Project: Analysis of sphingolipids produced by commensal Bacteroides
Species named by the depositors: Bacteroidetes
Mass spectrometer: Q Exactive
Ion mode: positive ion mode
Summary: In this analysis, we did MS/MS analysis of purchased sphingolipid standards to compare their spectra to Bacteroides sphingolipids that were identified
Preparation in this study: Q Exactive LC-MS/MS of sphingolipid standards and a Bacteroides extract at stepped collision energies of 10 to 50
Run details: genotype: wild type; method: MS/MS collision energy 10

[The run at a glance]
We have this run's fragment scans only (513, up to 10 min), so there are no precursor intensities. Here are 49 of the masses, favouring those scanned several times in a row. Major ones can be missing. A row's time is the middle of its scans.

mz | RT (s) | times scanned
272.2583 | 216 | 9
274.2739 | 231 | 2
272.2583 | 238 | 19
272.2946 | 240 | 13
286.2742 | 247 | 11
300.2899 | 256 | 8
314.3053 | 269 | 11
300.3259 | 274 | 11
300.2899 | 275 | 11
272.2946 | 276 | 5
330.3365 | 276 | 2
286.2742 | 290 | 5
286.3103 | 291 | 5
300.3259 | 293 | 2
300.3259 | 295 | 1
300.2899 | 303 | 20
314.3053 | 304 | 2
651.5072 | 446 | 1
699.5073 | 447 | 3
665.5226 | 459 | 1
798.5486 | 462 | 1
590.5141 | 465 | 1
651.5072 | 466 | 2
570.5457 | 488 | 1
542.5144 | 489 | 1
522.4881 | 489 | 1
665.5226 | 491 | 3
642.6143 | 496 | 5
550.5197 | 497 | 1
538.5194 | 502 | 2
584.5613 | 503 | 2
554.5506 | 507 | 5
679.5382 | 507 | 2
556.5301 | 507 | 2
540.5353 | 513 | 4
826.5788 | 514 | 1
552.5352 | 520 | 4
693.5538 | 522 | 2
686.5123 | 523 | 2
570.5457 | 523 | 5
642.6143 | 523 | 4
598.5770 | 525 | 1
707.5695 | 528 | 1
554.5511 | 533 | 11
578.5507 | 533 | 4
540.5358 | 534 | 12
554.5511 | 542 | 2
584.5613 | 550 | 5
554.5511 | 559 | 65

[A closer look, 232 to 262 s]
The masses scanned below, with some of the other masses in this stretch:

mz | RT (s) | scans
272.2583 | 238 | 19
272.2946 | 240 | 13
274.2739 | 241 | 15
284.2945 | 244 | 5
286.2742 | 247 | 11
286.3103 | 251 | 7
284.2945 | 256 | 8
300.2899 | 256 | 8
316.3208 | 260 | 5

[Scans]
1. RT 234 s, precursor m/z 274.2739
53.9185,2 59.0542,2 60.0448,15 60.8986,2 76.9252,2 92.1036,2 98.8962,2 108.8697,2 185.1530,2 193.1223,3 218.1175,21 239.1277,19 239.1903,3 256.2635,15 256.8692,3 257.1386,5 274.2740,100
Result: The ion is C16H36NO2+. This scan alone may not settle the call.

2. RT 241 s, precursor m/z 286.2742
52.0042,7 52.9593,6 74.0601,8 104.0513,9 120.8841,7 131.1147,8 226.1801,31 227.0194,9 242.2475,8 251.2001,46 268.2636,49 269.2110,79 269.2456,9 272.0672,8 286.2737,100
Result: The ion is C17H36NO2+. This scan alone may not settle the call.

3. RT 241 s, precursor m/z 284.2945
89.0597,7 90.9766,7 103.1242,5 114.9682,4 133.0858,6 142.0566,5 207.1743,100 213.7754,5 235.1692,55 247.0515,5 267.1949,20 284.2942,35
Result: The ion is C18H38NO+. This scan alone may not settle the call.

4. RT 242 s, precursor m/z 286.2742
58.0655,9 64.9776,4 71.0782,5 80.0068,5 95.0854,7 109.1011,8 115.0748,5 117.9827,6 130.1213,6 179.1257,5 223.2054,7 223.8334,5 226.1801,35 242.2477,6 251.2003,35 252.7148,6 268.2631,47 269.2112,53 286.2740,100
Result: The ion is C17H36NO2+.

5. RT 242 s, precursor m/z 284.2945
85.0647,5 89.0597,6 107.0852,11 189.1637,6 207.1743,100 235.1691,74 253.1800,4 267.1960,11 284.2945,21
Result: The ion is C18H38NO+. This scan alone may not settle the call. Much of the strong signal is not assigned to this ion.

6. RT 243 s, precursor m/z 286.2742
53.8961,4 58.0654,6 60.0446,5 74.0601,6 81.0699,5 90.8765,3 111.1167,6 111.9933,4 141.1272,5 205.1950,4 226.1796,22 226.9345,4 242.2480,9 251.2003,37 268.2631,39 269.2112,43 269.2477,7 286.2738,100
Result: The ion is C17H36NO2+.

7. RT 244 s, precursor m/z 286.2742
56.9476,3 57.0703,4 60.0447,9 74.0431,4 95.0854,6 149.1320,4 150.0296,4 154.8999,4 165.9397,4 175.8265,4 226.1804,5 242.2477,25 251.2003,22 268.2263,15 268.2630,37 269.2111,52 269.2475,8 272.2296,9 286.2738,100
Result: The ion is C17H36NO2+.

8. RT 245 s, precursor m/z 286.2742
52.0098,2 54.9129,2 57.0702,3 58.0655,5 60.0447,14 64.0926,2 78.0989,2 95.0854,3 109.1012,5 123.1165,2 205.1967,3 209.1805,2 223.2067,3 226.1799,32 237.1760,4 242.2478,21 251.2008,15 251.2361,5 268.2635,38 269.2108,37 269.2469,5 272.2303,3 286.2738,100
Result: The ion is C17H36NO2+. (p = 0.99).
Peak formulas, by exact mass:
  57.0702 C4H9+
  58.0655 C3H8N+
  60.0447 C2H6NO+
  95.0854 C7H11+
  109.1012 C8H13+
  123.1165 C9H15+
  242.2478 C15H32NO+ (C2H4O lost)
  251.2361 C17H31O+ (H2O + NH3 lost)
  268.2635 C17H34NO+ (H2O lost)
  269.2469 C17H33O2+ (NH3 lost)
  286.2738 C17H36NO2+ (precursor)

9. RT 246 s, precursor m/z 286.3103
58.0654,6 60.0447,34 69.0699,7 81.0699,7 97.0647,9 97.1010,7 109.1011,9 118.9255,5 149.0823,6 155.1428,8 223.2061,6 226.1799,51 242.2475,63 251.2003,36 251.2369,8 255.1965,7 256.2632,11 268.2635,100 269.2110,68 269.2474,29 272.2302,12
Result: Best ion formula, uncertain: C18H40NO+.

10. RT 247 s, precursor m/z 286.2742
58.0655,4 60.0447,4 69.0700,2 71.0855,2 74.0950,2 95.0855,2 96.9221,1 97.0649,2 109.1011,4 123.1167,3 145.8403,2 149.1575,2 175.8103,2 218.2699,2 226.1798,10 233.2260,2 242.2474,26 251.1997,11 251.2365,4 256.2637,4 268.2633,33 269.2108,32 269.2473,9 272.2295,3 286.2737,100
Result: The ion is C17H36NO2+. (p = 0.99).
Peak formulas, by exact mass:
  58.0655 C3H8N+
  60.0447 C2H6NO+
  69.0700 C5H9+
  71.0855 C5H11+
  95.0855 C7H11+
  97.0649 C6H9O+
  109.1011 C8H13+
  123.1167 C9H15+
  233.2260 C17H29+ (2 H2O + NH3 lost)
  242.2474 C15H32NO+ (C2H4O lost)
  251.2365 C17H31O+ (H2O + NH3 lost)
  256.2637 C16H34NO+ (CH2O lost)
  268.2633 C17H34NO+ (H2O lost)
  269.2473 C17H33O2+ (NH3 lost)
  286.2737 C17H36NO2+ (precursor)

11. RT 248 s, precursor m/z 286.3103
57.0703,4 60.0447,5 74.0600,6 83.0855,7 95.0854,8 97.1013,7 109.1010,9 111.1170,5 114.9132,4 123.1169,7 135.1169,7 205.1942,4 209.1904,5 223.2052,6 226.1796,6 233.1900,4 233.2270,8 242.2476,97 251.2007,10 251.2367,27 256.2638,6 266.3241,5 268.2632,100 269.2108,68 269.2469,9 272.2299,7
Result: Best ion formula, uncertain: C18H40NO+.

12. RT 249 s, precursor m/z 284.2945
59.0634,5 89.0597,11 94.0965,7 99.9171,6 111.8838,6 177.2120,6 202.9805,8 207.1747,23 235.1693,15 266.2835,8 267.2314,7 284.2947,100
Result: Best ion formula, uncertain: C18H38NO+.

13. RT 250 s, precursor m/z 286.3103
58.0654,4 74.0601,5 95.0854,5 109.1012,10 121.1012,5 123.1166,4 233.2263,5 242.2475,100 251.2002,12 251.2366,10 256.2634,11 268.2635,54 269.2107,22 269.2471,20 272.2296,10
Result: Best ion formula, uncertain: C18H40NO+. (p = 0.64).
Peak formulas, by exact mass:
  58.0654 C3H8N+
  74.0601 C3H8NO+
  95.0854 C7H11+
  109.1012 C8H13+
  123.1166 C9H15+
  242.2475 C15H32NO+ (C3H8 lost)
  256.2634 C16H34NO+ (C2H6 lost)

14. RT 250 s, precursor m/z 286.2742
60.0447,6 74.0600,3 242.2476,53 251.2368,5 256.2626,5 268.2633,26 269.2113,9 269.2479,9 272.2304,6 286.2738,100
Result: The ion is C17H36NO2+. (p = 0.99).
Peak formulas, by exact mass:
  60.0447 C2H6NO+
  74.0600 C3H8NO+
  242.2476 C15H32NO+ (C2H4O lost)
  251.2368 C17H31O+ (H2O + NH3 lost)
  256.2626 C16H34NO+ (CH2O lost)
  268.2633 C17H34NO+ (H2O lost)
  269.2479 C17H33O2+ (NH3 lost)
  286.2738 C17H36NO2+ (precursor)

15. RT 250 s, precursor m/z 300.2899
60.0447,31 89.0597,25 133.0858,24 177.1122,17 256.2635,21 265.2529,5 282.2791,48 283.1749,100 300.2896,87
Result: The ion is C18H38NO2+.

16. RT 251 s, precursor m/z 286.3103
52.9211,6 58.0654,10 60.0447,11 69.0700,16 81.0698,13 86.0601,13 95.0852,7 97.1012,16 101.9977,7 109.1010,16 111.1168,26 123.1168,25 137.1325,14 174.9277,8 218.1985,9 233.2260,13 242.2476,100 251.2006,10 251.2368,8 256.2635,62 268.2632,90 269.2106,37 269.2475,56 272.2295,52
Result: Best ion formula, uncertain: C18H40NO+. (p = 0.64).
Peak formulas, by exact mass:
  58.0654 C3H8N+
  60.0447 C2H6NO+
  69.0700 C5H9+
  81.0698 C6H9+
  95.0852 C7H11+
  97.1012 C7H13+
  109.1010 C8H13+
  111.1168 C8H15+
  123.1168 C9H15+
  137.1325 C10H17+
  242.2476 C15H32NO+ (C3H8 lost)
  256.2635 C16H34NO+ (C2H6 lost)

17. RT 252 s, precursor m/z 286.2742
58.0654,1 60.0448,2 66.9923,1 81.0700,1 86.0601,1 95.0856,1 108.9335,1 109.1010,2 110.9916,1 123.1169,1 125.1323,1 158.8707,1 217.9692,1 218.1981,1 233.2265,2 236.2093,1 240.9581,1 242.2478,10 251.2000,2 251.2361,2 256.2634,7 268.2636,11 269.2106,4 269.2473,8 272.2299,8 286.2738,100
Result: The ion is C17H36NO2+. (p = 0.99).
Peak formulas, by exact mass:
  58.0654 C3H8N+
  60.0448 C2H6NO+
  81.0700 C6H9+
  86.0601 C4H8NO+
  95.0856 C7H11+
  109.1010 C8H13+
  123.1169 C9H15+
  125.1323 C9H17+ (C8H19NO2 lost)
  233.2265 C17H29+ (2 H2O + NH3 lost)
  242.2478 C15H32NO+ (C2H4O lost)
  251.2361 C17H31O+ (H2O + NH3 lost)
  256.2634 C16H34NO+ (CH2O lost)
  268.2636 C17H34NO+ (H2O lost)
  269.2473 C17H33O2+ (NH3 lost)
  286.2738 C17H36NO2+ (precursor)

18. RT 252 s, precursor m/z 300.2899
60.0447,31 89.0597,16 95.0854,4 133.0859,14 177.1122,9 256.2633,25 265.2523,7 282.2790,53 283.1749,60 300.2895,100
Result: The ion is C18H38NO2+. (p = 0.98).
Peak formulas, by exact mass:
  60.0447 C2H6NO+
  95.0854 C7H11+
  256.2633 C16H34NO+ (C2H4O lost)
  265.2523 C18H33O+ (H2O + NH3 lost)
  282.2790 C18H36NO+ (H2O lost)
  300.2895 C18H38NO2+ (precursor)

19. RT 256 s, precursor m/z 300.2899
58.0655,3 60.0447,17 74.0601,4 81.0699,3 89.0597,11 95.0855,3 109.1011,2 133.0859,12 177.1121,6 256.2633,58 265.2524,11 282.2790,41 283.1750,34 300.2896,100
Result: The ion is C18H38NO2+. (p = 0.98).
Peak formulas, by exact mass:
  58.0655 C3H8N+
  60.0447 C2H6NO+
  74.0601 C3H8NO+
  81.0699 C6H9+
  95.0855 C7H11+
  109.1011 C8H13+
  256.2633 C16H34NO+ (C2H4O lost)
  265.2524 C18H33O+ (H2O + NH3 lost)
  282.2790 C18H36NO+ (H2O lost)
  300.2896 C18H38NO2+ (precursor)

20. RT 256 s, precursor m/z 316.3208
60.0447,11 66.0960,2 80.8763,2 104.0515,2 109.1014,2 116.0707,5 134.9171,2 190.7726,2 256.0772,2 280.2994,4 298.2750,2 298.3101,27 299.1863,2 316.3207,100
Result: C19H42NO2+; most likely C19H41NO2 as [M+H]+. No structure assigned. (p = 0.92).
Peak formulas, by exact mass:
  60.0447 C2H6NO+
  109.1014 C8H13+
  280.2994 C19H38N+ (2 H2O lost)
  298.3101 C19H40NO+ (H2O lost)
  316.3207 C19H42NO2+ (precursor)

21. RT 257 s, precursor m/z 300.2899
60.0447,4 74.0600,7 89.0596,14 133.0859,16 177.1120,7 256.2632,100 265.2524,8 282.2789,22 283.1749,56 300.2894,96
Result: The ion is C18H38NO2+. (p = 0.98).
Peak formulas, by exact mass:
  60.0447 C2H6NO+
  74.0600 C3H8NO+
  256.2632 C16H34NO+ (C2H4O lost)
  265.2524 C18H33O+ (H2O + NH3 lost)
  282.2789 C18H36NO+ (H2O lost)
  300.2894 C18H38NO2+ (precursor)

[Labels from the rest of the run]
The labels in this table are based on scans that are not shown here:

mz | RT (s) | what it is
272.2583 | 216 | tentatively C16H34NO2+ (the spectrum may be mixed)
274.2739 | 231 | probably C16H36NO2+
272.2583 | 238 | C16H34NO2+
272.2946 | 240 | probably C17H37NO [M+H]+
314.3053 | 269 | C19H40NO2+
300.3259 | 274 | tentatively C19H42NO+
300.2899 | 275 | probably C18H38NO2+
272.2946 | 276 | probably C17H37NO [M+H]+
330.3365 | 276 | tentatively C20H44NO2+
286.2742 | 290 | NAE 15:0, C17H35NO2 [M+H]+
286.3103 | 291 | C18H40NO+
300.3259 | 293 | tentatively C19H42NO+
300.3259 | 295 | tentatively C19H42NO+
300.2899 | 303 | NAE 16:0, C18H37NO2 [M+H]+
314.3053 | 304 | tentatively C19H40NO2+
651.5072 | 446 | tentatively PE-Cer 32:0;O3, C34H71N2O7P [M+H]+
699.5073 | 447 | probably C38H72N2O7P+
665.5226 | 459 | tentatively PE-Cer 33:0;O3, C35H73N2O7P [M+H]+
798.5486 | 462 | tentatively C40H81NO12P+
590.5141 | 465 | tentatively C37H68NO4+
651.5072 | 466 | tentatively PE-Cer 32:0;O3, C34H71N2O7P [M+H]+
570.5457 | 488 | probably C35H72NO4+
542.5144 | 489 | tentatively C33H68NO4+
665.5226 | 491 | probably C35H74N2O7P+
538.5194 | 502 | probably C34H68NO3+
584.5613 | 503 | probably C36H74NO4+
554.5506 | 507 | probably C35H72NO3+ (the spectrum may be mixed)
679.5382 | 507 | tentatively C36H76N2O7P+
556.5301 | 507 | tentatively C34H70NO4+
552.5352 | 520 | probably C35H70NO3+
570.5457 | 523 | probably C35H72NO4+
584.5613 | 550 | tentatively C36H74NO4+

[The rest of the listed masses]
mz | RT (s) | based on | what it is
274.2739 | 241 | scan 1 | probably C16H36NO2+
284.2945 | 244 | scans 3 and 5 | probably C18H38NO+
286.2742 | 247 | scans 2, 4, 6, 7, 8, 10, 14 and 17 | probably C17H36NO2+
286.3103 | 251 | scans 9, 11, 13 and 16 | tentatively C18H40NO+
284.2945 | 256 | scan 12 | tentatively C18H38NO+
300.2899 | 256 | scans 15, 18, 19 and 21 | probably C18H38NO2+
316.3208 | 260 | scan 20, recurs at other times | probably C19H41NO2 [M+H]+ (perhaps background, or a peak's tail)
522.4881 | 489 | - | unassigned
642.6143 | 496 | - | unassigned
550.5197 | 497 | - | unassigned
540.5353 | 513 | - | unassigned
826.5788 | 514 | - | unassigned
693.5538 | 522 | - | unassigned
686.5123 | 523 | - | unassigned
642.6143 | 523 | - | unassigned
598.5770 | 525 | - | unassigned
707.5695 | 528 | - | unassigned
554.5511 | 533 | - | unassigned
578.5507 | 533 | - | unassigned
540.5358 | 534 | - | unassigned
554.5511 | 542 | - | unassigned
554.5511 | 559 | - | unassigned